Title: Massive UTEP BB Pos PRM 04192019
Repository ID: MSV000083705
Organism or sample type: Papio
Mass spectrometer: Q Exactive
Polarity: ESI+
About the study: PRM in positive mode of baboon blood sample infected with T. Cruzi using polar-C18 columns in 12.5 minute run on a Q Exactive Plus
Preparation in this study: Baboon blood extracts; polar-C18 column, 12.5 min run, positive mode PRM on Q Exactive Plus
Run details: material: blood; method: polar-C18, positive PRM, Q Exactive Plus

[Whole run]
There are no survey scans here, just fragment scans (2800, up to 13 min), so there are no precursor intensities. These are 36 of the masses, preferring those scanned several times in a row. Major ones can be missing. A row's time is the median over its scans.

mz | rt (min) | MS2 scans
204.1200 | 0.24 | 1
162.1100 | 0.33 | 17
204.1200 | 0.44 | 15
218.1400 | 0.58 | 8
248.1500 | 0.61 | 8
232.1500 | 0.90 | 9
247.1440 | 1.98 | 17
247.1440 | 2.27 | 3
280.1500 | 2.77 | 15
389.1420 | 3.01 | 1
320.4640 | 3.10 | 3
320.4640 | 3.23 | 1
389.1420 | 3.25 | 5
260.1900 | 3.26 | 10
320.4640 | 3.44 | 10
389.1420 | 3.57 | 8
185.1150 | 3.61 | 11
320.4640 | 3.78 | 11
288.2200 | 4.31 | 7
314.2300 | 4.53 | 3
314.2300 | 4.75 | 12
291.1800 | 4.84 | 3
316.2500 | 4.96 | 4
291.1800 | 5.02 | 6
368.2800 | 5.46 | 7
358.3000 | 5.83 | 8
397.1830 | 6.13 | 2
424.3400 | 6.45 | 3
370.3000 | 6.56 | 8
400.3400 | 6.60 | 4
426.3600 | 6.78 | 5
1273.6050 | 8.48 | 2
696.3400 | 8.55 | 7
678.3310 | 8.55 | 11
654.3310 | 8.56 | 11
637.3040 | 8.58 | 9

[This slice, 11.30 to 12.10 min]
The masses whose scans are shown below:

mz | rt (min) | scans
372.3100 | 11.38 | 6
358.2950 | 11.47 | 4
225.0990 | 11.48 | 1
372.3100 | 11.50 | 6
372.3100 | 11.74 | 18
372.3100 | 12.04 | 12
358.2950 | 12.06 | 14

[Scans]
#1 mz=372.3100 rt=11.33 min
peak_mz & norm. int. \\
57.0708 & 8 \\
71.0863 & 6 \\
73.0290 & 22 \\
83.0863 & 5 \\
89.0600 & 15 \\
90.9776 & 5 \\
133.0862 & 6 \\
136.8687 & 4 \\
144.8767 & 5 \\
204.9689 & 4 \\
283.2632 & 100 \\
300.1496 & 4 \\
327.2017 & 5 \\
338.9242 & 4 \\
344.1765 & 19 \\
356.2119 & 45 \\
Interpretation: Best ion formula, uncertain: C21H42NO4+. The call may need more than this one scan. Estimated probability 0.61.

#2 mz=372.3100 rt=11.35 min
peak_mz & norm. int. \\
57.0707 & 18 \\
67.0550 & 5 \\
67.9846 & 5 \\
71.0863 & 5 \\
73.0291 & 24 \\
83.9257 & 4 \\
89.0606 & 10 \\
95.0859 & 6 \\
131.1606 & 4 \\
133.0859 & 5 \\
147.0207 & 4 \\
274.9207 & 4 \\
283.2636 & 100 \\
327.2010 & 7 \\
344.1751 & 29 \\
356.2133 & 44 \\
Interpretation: Best ion formula, uncertain: C21H42NO4+. The call may need more than this one scan. Estimated probability 0.63.

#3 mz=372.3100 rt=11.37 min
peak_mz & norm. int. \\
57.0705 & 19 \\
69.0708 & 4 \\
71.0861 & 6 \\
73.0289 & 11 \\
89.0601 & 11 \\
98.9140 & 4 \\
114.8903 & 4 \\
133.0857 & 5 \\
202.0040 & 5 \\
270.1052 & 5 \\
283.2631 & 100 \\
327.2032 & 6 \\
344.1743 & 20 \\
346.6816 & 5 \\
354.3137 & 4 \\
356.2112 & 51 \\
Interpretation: Best ion formula, uncertain: C21H42NO4+. The call may need more than this one scan. Estimated probability 0.61.

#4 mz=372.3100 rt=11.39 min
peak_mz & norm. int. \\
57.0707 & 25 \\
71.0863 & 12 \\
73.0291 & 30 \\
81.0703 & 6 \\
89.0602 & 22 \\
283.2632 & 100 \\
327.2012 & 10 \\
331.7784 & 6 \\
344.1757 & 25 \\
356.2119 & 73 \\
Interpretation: Best ion formula, uncertain: C21H42NO4+. The call may need more than this one scan. Estimated probability 0.65.

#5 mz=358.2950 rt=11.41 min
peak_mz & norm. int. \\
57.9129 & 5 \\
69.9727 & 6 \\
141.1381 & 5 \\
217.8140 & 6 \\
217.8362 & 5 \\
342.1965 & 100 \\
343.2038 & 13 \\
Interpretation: Best ion formula, uncertain: C20H40NO4+. This ion alone may not settle the call.

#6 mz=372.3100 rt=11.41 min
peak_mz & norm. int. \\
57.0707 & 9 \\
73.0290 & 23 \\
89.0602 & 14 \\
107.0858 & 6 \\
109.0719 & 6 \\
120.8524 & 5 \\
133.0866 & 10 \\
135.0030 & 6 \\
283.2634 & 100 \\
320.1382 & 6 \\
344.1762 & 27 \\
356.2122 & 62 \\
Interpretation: Best ion formula, uncertain: C21H42NO4+. The call may need more than this one scan. Estimated probability 0.63.

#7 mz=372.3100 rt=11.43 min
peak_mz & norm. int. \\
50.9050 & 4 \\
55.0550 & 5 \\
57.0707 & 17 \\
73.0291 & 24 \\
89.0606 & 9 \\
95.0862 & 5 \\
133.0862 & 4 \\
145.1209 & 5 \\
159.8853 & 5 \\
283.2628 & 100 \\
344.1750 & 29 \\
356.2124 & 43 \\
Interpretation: Best ion formula, uncertain: C21H42NO4+. The call may need more than this one scan. Estimated probability 0.69.

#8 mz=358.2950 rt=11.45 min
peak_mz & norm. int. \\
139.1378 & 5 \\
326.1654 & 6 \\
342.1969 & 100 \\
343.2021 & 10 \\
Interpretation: Best ion formula, uncertain: C20H40NO4+. This ion alone may not settle the call.

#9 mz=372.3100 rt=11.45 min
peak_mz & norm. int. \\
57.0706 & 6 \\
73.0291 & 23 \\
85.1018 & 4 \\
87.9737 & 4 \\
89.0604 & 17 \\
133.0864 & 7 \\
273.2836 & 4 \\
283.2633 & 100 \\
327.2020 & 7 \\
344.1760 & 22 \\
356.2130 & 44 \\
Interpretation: Best ion formula, uncertain: C21H42NO4+. The call may need more than this one scan. Estimated probability 0.66.

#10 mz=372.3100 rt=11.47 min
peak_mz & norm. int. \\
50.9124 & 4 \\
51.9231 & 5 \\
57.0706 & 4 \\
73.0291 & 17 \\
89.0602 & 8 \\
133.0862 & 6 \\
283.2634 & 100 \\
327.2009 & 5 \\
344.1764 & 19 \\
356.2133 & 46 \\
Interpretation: Best ion formula, uncertain: C21H42NO4+. The call may need more than this one scan. Estimated probability 0.62.

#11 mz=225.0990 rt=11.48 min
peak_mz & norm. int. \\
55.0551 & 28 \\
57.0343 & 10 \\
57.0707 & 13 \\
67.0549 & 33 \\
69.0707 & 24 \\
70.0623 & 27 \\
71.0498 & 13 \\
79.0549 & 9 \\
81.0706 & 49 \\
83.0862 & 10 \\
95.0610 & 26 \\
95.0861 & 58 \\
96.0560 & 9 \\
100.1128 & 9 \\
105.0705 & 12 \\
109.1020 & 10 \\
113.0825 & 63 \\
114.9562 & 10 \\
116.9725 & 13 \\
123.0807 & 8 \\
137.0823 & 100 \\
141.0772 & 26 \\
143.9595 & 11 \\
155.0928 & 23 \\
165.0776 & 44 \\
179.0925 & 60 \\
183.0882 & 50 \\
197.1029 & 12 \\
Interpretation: C9H13N4O3+; most likely C9H12N4O3 as [M+H]+. No structure assigned. This scan alone may not settle the call. Estimated probability 0.79.

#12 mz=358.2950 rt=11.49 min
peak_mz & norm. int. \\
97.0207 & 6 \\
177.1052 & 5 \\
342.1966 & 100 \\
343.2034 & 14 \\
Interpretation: Best ion formula, uncertain: C20H40NO4+. This ion alone may not settle the call.

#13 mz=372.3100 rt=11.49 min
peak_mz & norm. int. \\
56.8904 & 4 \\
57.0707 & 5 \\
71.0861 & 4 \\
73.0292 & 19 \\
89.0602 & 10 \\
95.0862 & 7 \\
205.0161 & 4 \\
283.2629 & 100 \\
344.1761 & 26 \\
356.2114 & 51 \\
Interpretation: Best ion formula, uncertain: C21H42NO4+. The call may need more than this one scan. Estimated probability 0.68.

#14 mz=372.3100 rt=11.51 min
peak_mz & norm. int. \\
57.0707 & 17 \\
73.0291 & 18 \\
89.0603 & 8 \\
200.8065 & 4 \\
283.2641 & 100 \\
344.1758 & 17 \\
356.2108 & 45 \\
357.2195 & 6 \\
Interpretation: Best ion formula, uncertain: C21H42NO4+. The call may need more than this one scan. Estimated probability 0.59.

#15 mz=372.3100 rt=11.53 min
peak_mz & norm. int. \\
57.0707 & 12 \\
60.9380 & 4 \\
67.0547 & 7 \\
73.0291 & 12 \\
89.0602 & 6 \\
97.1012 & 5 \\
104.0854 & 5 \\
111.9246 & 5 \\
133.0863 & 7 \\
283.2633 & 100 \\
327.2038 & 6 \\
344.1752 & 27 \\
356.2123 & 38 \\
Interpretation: Best ion formula, uncertain: C21H42NO4+. The call may need more than this one scan. Estimated probability 0.71.

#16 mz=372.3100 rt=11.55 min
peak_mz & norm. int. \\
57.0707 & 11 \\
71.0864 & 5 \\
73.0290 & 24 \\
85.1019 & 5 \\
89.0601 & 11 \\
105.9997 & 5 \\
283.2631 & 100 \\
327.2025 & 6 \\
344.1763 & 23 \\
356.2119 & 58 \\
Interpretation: Best ion formula, uncertain: C21H42NO4+. The call may need more than this one scan. Estimated probability 0.66.

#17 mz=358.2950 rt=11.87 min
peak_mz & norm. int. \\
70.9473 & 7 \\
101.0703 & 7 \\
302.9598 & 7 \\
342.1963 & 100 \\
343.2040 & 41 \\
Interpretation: Best ion formula, uncertain: C20H40NO4+. This scan alone may not settle the call.

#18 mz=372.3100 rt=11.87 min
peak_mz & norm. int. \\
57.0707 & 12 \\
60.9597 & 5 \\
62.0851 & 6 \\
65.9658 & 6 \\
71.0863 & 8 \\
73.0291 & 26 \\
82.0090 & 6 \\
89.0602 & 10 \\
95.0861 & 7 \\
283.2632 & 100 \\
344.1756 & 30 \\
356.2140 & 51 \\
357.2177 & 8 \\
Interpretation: Best ion formula, uncertain: C21H42NO4+. The call may need more than this one scan. Estimated probability 0.72.

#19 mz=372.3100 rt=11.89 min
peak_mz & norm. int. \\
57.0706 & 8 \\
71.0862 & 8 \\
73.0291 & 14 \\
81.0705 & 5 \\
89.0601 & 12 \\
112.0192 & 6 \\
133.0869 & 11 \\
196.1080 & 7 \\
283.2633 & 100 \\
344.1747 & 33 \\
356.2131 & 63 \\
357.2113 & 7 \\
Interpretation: Best ion formula, uncertain: C21H42NO4+. The call may need more than this one scan. Estimated probability 0.70.

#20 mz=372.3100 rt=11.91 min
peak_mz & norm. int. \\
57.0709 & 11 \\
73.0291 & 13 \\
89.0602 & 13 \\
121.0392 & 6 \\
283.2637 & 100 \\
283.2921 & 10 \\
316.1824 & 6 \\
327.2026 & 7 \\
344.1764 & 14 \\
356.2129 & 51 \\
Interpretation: Best ion formula, uncertain: C21H42NO4+. This scan alone may not settle the call. Estimated probability 0.69.

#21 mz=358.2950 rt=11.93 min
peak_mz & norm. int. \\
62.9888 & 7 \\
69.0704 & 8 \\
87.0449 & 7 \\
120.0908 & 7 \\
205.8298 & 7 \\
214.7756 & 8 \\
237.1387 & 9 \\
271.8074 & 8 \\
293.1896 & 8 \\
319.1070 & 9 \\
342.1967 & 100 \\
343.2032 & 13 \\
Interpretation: Best ion formula, uncertain: C20H40NO4+. This scan alone may not settle the call.

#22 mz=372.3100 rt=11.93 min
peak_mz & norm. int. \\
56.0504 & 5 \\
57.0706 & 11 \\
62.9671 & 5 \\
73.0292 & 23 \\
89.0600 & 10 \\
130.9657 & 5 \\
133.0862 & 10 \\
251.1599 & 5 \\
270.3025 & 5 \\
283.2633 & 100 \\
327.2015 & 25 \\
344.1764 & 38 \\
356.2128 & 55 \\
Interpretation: Best ion formula, uncertain: C21H42NO4+. This scan alone may not settle the call. Estimated probability 0.68.

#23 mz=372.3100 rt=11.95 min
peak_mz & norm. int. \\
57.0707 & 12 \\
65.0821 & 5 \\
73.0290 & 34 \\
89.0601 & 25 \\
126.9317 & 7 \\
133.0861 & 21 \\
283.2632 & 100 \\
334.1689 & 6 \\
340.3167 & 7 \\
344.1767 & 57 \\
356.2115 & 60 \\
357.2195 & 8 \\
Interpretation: Best ion formula, uncertain: C21H42NO4+. This scan alone may not settle the call. Estimated probability 0.77.

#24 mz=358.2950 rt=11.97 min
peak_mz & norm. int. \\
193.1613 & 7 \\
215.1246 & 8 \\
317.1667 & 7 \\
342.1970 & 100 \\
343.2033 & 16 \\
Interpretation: Best ion formula, uncertain: C20H40NO4+.

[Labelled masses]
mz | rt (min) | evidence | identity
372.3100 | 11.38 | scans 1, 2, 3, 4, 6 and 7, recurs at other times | tentatively C21H42NO4+ (perhaps background, or a peak's tail)
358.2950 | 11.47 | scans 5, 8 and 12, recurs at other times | tentatively C20H40NO4+ (perhaps background, or a peak's tail)
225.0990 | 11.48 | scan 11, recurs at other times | probably C9H12N4O3 [M+H]+ (perhaps background, or a peak's tail)
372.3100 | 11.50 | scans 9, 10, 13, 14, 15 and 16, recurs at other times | tentatively C21H42NO4+ (perhaps background, or a peak's tail)
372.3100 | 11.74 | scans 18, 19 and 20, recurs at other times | tentatively C21H42NO4+ (perhaps background, or a peak's tail)
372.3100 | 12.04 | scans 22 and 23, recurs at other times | tentatively C21H42NO4+ (perhaps background, or a peak's tail)
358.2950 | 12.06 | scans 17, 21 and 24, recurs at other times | tentatively C20H40NO4+ (perhaps background, or a peak's tail)